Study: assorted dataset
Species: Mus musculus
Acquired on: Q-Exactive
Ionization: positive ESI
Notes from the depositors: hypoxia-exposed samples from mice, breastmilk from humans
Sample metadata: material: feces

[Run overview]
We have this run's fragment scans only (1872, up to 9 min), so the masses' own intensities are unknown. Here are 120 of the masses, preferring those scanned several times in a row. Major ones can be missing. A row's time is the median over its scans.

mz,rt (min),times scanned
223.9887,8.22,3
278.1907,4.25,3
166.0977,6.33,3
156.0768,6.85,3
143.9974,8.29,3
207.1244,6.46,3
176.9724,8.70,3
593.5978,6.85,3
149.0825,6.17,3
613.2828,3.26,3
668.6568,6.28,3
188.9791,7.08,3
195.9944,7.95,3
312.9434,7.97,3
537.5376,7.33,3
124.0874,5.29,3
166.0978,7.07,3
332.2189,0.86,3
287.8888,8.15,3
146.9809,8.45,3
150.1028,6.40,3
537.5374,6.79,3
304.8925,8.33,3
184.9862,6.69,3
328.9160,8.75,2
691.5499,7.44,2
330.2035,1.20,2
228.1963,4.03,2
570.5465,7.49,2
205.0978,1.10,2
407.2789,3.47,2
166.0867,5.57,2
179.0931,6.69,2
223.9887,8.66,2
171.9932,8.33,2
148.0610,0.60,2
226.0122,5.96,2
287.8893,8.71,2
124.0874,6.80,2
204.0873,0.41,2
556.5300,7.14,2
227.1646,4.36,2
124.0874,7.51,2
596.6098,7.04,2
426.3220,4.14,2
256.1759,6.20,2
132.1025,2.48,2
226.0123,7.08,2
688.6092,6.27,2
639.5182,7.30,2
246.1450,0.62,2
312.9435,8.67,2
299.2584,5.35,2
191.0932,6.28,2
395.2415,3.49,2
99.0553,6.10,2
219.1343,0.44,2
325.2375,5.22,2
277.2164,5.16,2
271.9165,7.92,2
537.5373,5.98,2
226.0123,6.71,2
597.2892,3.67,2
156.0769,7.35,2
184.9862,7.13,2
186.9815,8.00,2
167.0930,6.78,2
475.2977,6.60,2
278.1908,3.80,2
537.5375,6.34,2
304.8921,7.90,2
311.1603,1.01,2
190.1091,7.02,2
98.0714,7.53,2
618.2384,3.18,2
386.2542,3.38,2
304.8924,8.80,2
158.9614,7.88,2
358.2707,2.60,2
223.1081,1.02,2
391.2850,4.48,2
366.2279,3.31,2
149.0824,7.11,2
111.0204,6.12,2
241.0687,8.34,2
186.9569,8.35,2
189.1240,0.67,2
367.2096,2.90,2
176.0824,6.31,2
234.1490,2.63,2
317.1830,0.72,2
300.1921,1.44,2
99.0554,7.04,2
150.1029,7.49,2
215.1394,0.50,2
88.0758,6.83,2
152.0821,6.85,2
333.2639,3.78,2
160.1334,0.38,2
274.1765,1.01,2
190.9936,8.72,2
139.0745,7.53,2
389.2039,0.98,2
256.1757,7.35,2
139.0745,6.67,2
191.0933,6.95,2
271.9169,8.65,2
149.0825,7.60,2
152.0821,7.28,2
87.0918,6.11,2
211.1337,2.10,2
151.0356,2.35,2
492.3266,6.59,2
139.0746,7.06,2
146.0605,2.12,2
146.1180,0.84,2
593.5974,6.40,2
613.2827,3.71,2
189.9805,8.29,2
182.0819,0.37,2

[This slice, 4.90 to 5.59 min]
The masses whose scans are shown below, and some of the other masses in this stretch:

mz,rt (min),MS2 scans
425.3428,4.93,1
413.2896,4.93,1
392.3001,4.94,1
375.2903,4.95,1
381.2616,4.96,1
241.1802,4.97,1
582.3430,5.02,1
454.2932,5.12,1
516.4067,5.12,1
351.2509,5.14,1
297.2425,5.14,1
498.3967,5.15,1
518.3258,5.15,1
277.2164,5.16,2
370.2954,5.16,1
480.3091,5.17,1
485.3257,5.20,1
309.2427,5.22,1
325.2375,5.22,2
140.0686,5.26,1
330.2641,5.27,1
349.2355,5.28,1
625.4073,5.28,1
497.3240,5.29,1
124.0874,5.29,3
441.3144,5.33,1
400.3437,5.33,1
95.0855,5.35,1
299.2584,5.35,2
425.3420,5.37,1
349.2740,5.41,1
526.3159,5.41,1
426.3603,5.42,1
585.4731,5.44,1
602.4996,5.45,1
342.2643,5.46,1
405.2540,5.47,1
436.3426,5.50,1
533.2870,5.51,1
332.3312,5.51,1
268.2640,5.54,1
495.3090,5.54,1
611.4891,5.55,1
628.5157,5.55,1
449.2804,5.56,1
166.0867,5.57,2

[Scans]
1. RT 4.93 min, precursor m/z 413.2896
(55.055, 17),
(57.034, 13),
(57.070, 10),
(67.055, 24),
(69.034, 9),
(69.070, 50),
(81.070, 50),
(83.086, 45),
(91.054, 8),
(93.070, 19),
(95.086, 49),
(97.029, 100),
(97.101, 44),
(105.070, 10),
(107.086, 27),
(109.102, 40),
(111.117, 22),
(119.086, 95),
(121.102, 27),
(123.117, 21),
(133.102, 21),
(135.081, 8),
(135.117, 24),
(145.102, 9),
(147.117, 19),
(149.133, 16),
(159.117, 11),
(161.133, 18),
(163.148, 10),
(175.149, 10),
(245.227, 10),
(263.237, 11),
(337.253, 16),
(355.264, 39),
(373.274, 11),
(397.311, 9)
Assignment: Ion formula probably C23H41O6+. Confidence 0.53.
Assigned peaks: 55.055 C4H7+ | 57.034 C3H5O+ | 57.070 C4H9+ | 67.055 C5H7+ | 69.034 C4H5O+ | 69.070 C5H9+ | 81.070 C6H9+ | 83.086 C6H11+ | 91.054 C7H7+ | 93.070 C7H9+ | 95.086 C7H11+ | 97.029 C5H5O2+ | 97.101 C7H13+ | 105.070 C8H9+ | 107.086 C8H11+ | 109.102 C8H13+ | 111.117 C8H15+ | 119.086 C9H11+ | 121.102 C9H13+ | 123.117 C9H15+ | 133.102 C10H13+ | 135.081 C9H11O+ | 135.117 C10H15+ | 145.102 C11H13+ | 147.117 C11H15+ | 149.133 C11H17+ | 159.117 C12H15+ | 161.133 C12H17+ | 163.148 C12H19+ | 175.149 C13H19+ | 245.227 C18H29+ | 263.237 C18H31O+

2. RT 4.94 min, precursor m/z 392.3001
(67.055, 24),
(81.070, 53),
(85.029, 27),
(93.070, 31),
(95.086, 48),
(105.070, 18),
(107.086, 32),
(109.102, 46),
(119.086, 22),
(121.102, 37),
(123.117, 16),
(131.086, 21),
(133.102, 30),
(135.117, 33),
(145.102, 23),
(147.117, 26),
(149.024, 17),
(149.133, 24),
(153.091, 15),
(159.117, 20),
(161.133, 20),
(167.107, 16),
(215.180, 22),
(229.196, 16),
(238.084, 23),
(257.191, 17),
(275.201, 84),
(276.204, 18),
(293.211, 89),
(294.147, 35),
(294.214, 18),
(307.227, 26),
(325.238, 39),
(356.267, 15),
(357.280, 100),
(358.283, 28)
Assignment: Likely formula C20H38O6 ([M+NH4]+, ion C20H42NO6+). Confidence 0.95.
Possible structures for C20H38O6 [M+NH4]+ (probability): Dimethyl (+/-)-phloionate, COC(=O)CCCCCCCC(O)C(O)CCCCCCCC(=O)OC: 0.20 | other: 0.80
Assigned peaks: 67.055 C5H7+ | 81.070 C6H9+ | 85.029 C4H5O2+ | 93.070 C7H9+ | 95.086 C7H11+ | 105.070 C8H9+ | 107.086 C8H11+ | 109.102 C8H13+ | 119.086 C9H11+ | 121.102 C9H13+ | 123.117 C9H15+ | 131.086 C10H11+ | 133.102 C10H13+ | 135.117 C10H15+ | 145.102 C11H13+ | 147.117 C11H15+ | 149.133 C11H17+ | 153.091 C9H13O2+ | 159.117 C12H15+ | 161.133 C12H17+ | 167.107 C10H15O2+ | 215.180 C16H23+ | 229.196 C17H25+ | 275.201 C18H27O2+ | 293.211 C18H29O3+ | 307.227 C19H31O3+ | 325.238 C19H33O4+

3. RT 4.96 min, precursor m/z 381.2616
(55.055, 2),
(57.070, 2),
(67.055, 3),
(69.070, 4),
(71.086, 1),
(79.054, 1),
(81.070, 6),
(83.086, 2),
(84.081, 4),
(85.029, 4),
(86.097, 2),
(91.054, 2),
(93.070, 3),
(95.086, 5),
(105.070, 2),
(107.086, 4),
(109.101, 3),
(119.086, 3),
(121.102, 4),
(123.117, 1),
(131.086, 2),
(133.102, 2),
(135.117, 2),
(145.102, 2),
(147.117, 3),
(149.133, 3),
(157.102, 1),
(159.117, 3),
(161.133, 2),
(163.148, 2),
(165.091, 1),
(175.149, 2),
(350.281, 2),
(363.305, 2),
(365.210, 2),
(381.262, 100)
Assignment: Fragments with one fitting formula: 163.148 C12H19+, 161.133 C12H17+, 159.117 C12H15+, 157.102 C12H13+, 149.133 C11H17+, 147.117 C11H15+, 145.102 C11H13+, 135.117 C10H15+, 133.102 C10H13+, 131.086 C10H11+, 123.117 C9H15+, 121.102 C9H13+, 119.086 C9H11+, 109.101 C8H13+, 107.086 C8H11+, 105.070 C8H9+, 95.086 C7H11+, 93.070 C7H9+, 91.054 C7H7+, 86.097 C5H12N+, 85.029 C4H5O2+, 84.081 C5H10N+, 83.086 C6H11+, 81.070 C6H9+, 79.054 C6H7+, 71.086 C5H11+, 69.070 C5H9+, 67.055 C5H7+, 57.070 C4H9+, 55.055 C4H7+. Often a marker: 91.054 (benzyl or tropylium), 84.081 (lysine or pipecolate immonium); isomers are possible. No confident formula. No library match.

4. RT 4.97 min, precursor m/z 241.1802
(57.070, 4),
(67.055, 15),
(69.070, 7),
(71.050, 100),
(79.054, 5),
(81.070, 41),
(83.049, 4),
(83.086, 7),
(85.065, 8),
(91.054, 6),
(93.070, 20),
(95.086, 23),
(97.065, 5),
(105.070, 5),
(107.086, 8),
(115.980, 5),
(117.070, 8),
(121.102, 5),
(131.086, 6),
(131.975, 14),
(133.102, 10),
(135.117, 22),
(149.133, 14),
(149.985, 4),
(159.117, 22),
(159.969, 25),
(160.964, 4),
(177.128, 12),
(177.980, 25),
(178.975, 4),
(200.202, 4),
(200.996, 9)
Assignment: Likely formula C14H24O3 ([M+H]+, ion C14H25O3+). Confidence 0.84.
Possible structures for C14H24O3 [M+H]+ (probability): methyl 12-methoxydodeca-9,11-dienoate, COC=CC=CCCCCCCCC(=O)OC: 0.21 | other: 0.79
Assigned peaks: 57.070 C4H9+ | 67.055 C5H7+ | 69.070 C5H9+ | 71.050 C4H7O+ | 79.054 C6H7+ | 81.070 C6H9+ | 83.086 C6H11+ | 85.065 C5H9O+ | 91.054 C7H7+ | 93.070 C7H9+ | 95.086 C7H11+ | 97.065 C6H9O+ | 105.070 C8H9+ | 107.086 C8H11+ | 117.070 C9H9+ | 121.102 C9H13+ | 131.086 C10H11+ | 135.117 C10H15+ | 149.133 C11H17+ | 159.117 C12H15+ | 177.128 C12H17O+

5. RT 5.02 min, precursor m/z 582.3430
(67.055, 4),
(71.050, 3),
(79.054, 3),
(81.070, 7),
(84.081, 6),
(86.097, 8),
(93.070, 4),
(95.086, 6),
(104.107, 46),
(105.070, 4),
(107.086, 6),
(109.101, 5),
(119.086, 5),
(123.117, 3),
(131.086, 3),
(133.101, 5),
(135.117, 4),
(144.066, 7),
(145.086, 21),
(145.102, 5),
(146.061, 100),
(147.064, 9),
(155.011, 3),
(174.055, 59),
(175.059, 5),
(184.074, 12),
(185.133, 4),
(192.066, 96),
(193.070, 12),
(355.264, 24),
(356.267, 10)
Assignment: Likely formula C34H47NO7 ([M+H]+, ion C34H48NO7+). Confidence 0.93.
Possible structures for C34H47NO7 [M+H]+ (probability): CC(CCC(=O)O)C1CCC2C3C(O)CC4CC(OC(=O)CC5C(=O)Nc6ccccc65)CCC4(C)C3CC(O)C12C (in silico): 0.17 | other: 0.83
Assigned peaks: 67.055 C5H7+ | 81.070 C6H9+ | 84.081 C5H10N+ | 86.097 C5H12N+ | 95.086 C7H11+ | 104.107 C5H14NO+ | 107.086 C8H11+ | 109.101 C8H13+ | 119.086 C9H11+ | 133.101 C10H13+ | 144.066 C6H10NO3+ | 145.086 C7H13O3+ | 145.102 C11H13+ | 146.061 C9H8NO+ | 174.055 C10H8NO2+ | 192.066 C10H10NO3+ | 355.264 C24H35O2+

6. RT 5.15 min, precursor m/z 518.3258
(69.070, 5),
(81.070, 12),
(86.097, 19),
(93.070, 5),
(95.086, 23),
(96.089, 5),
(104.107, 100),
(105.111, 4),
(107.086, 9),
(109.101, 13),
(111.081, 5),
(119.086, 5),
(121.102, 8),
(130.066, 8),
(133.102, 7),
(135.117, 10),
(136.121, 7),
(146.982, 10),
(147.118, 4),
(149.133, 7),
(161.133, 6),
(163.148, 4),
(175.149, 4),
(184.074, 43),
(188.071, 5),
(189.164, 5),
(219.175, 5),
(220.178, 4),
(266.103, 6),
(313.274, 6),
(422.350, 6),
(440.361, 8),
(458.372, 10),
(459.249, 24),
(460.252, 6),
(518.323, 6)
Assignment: Fragments with one fitting formula: 161.133 C12H17+, 149.133 C11H17+, 135.117 C10H15+, 133.102 C10H13+, 130.066 C9H8N+, 121.102 C9H13+, 119.086 C9H11+, 109.101 C8H13+, 107.086 C8H11+, 104.107 C5H14NO+, 95.086 C7H11+, 86.097 C5H12N+, 81.070 C6H9+. Often a marker: 104.107 (choline); isomers are possible. No confident formula. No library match.

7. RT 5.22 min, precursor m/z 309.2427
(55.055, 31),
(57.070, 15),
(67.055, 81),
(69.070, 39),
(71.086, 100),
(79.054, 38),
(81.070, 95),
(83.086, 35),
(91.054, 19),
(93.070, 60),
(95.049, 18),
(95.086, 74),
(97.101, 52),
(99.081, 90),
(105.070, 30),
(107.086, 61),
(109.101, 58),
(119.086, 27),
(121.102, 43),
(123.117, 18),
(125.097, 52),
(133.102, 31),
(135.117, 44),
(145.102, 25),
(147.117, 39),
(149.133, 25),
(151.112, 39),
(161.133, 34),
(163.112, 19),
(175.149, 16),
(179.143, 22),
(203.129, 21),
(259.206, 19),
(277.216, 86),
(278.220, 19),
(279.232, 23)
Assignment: A weak lead: FA 18:3;O methyl ester, C19H32O3, [M+H]+. Confidence 0.63.
Assigned peaks: 55.055 C4H7+ | 57.070 C4H9+ | 67.055 C5H7+ | 69.070 C5H9+ | 71.086 C5H11+ | 79.054 C6H7+ | 81.070 C6H9+ | 83.086 C6H11+ | 91.054 C7H7+ | 93.070 C7H9+ | 95.049 C6H7O+ | 95.086 C7H11+ | 97.101 C7H13+ | 99.081 C6H11O+ | 105.070 C8H9+ | 107.086 C8H11+ | 109.101 C8H13+ | 119.086 C9H11+ | 121.102 C9H13+ | 123.117 C9H15+ | 125.097 C8H13O+ | 133.102 C10H13+ | 135.117 C10H15+ | 145.102 C11H13+ | 147.117 C11H15+ | 149.133 C11H17+ | 151.112 C10H15O+ | 161.133 C12H17+ | 163.112 C11H15O+ | 175.149 C13H19+ | 179.143 C12H19O+ | 259.206 C18H27O+ | 277.216 C18H29O2+ | 279.232 C18H31O2+

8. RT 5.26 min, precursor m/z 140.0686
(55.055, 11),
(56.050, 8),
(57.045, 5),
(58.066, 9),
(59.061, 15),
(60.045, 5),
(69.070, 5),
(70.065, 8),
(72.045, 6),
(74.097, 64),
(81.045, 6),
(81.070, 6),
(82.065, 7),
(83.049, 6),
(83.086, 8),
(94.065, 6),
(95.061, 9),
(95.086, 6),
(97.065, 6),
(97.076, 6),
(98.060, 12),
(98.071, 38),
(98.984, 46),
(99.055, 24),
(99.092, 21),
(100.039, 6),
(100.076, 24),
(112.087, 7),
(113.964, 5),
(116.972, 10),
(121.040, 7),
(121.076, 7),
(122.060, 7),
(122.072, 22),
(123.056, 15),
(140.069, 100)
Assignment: Ion formula probably C5H11NNaO2+. This spectrum alone may not be enough to confirm it.

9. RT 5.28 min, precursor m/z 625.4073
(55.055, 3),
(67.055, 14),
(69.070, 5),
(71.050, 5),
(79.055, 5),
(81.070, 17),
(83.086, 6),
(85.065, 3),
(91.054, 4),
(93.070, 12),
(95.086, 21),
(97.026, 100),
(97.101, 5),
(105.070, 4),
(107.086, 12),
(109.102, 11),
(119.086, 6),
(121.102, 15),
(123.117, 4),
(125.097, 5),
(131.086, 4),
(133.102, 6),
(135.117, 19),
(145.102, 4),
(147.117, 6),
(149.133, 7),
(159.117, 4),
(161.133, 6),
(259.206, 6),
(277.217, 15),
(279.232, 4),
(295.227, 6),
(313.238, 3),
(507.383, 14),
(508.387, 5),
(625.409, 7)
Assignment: Likely formula C36H58O7 ([M+Na]+, ion C36H58NaO7+). Confidence 0.75.
Assigned peaks: 67.055 C5H7+ | 69.070 C5H9+ | 71.050 C4H7O+ | 79.055 C6H7+ | 81.070 C6H9+ | 83.086 C6H11+ | 91.054 C7H7+ | 93.070 C7H9+ | 95.086 C7H11+ | 97.026 C3H6NaO2+ | 97.101 C7H13+ | 105.070 C8H9+ | 107.086 C8H11+ | 109.102 C8H13+ | 119.086 C9H11+ | 121.102 C9H13+ | 123.117 C9H15+ | 125.097 C8H13O+ | 131.086 C10H11+ | 133.102 C10H13+ | 135.117 C10H15+ | 147.117 C11H15+ | 149.133 C11H17+ | 159.117 C12H15+ | 161.133 C12H17+ | 259.206 C18H27O+ | 277.217 C18H29O2+ | 279.232 C18H31O2+ | 295.227 C18H31O3+ | 625.409 C36H58NaO7+ (precursor)

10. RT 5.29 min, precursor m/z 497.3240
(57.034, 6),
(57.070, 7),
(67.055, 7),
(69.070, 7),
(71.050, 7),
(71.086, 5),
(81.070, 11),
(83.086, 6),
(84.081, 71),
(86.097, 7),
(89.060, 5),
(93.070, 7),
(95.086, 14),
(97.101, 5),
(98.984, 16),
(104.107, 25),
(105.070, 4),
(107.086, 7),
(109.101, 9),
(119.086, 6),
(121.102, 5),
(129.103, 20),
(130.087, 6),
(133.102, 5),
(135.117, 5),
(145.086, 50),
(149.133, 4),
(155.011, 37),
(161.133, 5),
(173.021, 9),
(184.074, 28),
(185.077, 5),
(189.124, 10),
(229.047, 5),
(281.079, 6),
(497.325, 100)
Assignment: Fragments with one fitting formula: 161.133 C12H17+, 149.133 C11H17+, 145.086 C7H13O3+, 135.117 C10H15+, 133.102 C10H13+, 130.087 C6H12NO2+, 129.103 C6H13N2O+, 121.102 C9H13+, 119.086 C9H11+, 109.101 C8H13+, 107.086 C8H11+, 105.070 C8H9+, 104.107 C5H14NO+, 97.101 C7H13+, 95.086 C7H11+, 93.070 C7H9+, 89.060 C4H9O2+, 86.097 C5H12N+, 84.081 C5H10N+, 83.086 C6H11+, 81.070 C6H9+, 71.086 C5H11+, 71.050 C4H7O+, 69.070 C5H9+, 67.055 C5H7+, 57.070 C4H9+, 57.034 C3H5O+. Often a marker: 104.107 (choline), 84.081 (lysine or pipecolate immonium); isomers are possible. No confident formula. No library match.

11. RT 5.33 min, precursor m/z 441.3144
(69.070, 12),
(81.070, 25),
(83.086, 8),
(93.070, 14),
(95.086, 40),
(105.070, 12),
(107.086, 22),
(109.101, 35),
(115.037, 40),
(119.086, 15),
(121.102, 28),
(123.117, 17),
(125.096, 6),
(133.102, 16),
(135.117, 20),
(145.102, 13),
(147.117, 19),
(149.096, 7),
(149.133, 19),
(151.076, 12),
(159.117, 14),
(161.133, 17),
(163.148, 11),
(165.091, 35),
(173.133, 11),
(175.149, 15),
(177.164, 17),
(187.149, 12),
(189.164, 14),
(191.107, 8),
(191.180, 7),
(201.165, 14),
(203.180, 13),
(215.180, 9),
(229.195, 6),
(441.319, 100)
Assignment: Fragments with one fitting formula: 173.133 C13H17+, 163.148 C12H19+, 161.133 C12H17+, 159.117 C12H15+, 149.133 C11H17+, 149.096 C10H13O+, 147.117 C11H15+, 145.102 C11H13+, 135.117 C10H15+, 133.102 C10H13+, 125.096 C8H13O+, 123.117 C9H15+, 121.102 C9H13+, 119.086 C9H11+, 109.101 C8H13+, 107.086 C8H11+, 105.070 C8H9+, 95.086 C7H11+, 93.070 C7H9+, 83.086 C6H11+, 81.070 C6H9+, 69.070 C5H9+. No confident formula. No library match.

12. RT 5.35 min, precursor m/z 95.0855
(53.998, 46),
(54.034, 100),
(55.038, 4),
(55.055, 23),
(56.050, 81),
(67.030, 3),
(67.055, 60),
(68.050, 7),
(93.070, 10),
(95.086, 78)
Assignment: The ion is C7H11+. May be an in-source fragment.

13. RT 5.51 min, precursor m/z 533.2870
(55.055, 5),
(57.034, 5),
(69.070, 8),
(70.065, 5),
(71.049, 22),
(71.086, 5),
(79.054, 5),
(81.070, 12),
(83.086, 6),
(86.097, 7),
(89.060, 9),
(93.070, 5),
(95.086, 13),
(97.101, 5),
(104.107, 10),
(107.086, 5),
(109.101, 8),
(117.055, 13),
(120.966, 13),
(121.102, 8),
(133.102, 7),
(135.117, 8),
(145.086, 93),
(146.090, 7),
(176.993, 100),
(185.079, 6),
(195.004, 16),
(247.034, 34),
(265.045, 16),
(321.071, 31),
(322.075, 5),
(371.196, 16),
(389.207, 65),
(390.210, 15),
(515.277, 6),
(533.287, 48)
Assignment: Ion formula probably C24H47NaO9P+.
Assigned peaks: 55.055 C4H7+ | 57.034 C3H5O+ | 69.070 C5H9+ | 71.049 C4H7O+ | 71.086 C5H11+ | 79.054 C6H7+ | 81.070 C6H9+ | 83.086 C6H11+ | 89.060 C4H9O2+ | 93.070 C7H9+ | 95.086 C7H11+ | 97.101 C7H13+ | 107.086 C8H11+ | 109.101 C8H13+ | 117.055 C5H9O3+ | 121.102 C9H13+ | 133.102 C10H13+ | 135.117 C10H15+ | 145.086 C7H13O3+ | 176.993 C3H7NaO5P+ | 185.079 C7H14NaO4+ | 195.004 C3H9NaO6P+ | 247.034 C7H13NaO6P+ | 265.045 C7H15NaO7P+ | 321.071 C10H19NaO8P+ | 371.196 C17H33NaO5P+ | 389.207 C17H35NaO6P+ | 515.277 C24H45NaO8P+ | 533.287 C24H47NaO9P+ (precursor)

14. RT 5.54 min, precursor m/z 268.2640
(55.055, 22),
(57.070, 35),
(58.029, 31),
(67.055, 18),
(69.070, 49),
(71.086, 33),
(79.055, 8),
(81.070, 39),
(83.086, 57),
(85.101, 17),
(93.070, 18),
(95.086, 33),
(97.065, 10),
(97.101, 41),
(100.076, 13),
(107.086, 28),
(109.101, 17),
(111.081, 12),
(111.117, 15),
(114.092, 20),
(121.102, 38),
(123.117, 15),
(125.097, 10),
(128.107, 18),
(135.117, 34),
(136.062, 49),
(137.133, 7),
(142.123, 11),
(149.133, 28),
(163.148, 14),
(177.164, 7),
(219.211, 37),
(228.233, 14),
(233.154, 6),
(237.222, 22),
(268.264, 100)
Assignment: Ion formula probably C17H34NO+. Confidence 0.82.
Assigned peaks: 55.055 C4H7+ | 57.070 C4H9+ | 58.029 C2H4NO+ | 67.055 C5H7+ | 69.070 C5H9+ | 71.086 C5H11+ | 79.055 C6H7+ | 81.070 C6H9+ | 83.086 C6H11+ | 85.101 C6H13+ | 93.070 C7H9+ | 95.086 C7H11+ | 97.065 C6H9O+ | 97.101 C7H13+ | 100.076 C5H10NO+ | 107.086 C8H11+ | 109.101 C8H13+ | 111.081 C7H11O+ | 111.117 C8H15+ | 114.092 C6H12NO+ | 121.102 C9H13+ | 123.117 C9H15+ | 125.097 C8H13O+ | 128.107 C7H14NO+ | 135.117 C10H15+ | 137.133 C10H17+ | 142.123 C8H16NO+ | 219.211 C16H27+ | 228.233 C14H30NO+ | 237.222 C16H29O+ | 268.264 C17H34NO+ (precursor)

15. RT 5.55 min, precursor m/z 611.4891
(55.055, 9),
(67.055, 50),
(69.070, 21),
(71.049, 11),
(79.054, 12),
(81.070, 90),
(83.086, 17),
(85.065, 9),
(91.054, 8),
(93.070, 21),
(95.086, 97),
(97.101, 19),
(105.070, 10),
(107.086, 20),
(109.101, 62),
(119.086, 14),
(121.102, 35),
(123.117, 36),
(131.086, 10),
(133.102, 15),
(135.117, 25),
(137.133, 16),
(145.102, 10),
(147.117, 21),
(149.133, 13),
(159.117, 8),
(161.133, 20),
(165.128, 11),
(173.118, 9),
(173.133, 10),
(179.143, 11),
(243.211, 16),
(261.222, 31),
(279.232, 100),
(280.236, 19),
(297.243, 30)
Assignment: Ion formula probably C36H67O7+. Confidence 0.77.
Possible structures for C36H68O8 [M+H-H2O]+ (probability): CCCCCC=CCC(O)C(O)CCCCCCCC(=O)OC(CCCCCCCC(=O)O)C(O)CCCCCCCCO (in silico): 0.07 | CCCCCC=CCC(O)C(O)CCCCCCCC(=O)OC(CCCCCCCC(=O)O)C(O)CC(O)CCCCCC (in silico): 0.06 | other: 0.87
Assigned peaks: 55.055 C4H7+ | 67.055 C5H7+ | 69.070 C5H9+ | 71.049 C4H7O+ | 79.054 C6H7+ | 81.070 C6H9+ | 83.086 C6H11+ | 85.065 C5H9O+ | 91.054 C7H7+ | 93.070 C7H9+ | 95.086 C7H11+ | 97.101 C7H13+ | 105.070 C8H9+ | 107.086 C8H11+ | 109.101 C8H13+ | 119.086 C9H11+ | 121.102 C9H13+ | 123.117 C9H15+ | 131.086 C10H11+ | 133.102 C10H13+ | 135.117 C10H15+ | 137.133 C10H17+ | 145.102 C11H13+ | 147.117 C11H15+ | 149.133 C11H17+ | 159.117 C12H15+ | 161.133 C12H17+ | 165.128 C11H17O+ | 173.118 C9H17O3+ | 173.133 C13H17+ | 179.143 C12H19O+ | 243.211 C18H27+ | 261.222 C18H29O+ | 279.232 C18H31O2+ | 297.243 C18H33O3+

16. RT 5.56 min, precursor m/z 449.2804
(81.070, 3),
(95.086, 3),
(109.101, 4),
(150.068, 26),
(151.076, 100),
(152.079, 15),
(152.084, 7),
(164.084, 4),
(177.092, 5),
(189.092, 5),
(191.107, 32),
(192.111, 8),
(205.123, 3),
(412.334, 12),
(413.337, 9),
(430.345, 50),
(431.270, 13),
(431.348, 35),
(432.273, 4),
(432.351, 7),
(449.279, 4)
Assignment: Ion formula probably C28H37N2O3+. This scan alone may not settle the call. Confidence 0.76.
Assigned peaks: 109.101 C8H13+ | 150.068 C9H10O2+• | 151.076 C9H11O2+ | 177.092 C11H13O2+ | 189.092 C12H13O2+ | 191.107 C12H15O2+ | 431.270 C28H35N2O2+ | 449.279 C28H37N2O3+ (precursor)

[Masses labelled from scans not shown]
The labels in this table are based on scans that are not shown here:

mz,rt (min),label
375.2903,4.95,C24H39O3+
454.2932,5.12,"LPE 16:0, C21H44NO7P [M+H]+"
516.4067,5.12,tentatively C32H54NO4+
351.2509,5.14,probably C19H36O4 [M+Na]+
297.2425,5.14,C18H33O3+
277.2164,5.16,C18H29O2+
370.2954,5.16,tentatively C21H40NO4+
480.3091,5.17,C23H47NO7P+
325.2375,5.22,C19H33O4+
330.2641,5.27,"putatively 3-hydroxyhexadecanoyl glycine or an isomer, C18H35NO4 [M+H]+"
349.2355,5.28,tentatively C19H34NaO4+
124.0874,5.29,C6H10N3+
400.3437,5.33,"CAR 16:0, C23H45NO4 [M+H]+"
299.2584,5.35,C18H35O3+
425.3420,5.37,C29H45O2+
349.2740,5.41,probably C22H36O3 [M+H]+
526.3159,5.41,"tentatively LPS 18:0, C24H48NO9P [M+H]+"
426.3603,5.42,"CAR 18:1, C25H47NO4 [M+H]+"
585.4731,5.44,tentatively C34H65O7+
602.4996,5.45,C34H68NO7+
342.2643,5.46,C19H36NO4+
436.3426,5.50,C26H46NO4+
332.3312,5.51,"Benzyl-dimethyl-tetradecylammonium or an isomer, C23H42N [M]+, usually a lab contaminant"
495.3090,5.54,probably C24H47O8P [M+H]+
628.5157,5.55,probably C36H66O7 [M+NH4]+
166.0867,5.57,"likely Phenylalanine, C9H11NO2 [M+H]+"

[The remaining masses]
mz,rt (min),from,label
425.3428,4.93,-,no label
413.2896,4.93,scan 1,tentatively C23H41O6+
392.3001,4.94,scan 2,probably C20H38O6 [M+NH4]+
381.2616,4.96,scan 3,no label
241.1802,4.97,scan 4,probably C14H24O3 [M+H]+
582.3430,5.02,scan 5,probably C34H47NO7 [M+H]+
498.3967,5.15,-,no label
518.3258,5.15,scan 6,no label
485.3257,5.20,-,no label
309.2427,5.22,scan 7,"tentatively FA 18:3;O methyl ester, C19H32O3 [M+H]+"
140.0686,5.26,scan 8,tentatively C5H11NNaO2+
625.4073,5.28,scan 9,probably C36H58O7 [M+Na]+
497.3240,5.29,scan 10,no label
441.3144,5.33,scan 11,no label
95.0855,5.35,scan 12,probably C7H11+
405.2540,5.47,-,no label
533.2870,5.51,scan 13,tentatively C24H47NaO9P+
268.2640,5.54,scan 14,tentatively C17H34NO+
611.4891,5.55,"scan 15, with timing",probably [M+H]+ of the molecule that gives 628.5157 (C36H66O7)
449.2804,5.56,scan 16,tentatively C28H37N2O3+

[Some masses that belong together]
- At 5.55 min, 2 masses probably come from one molecule, C36H66O7: 628.5157 [M+NH4]+ and 611.4891 [M+H]+.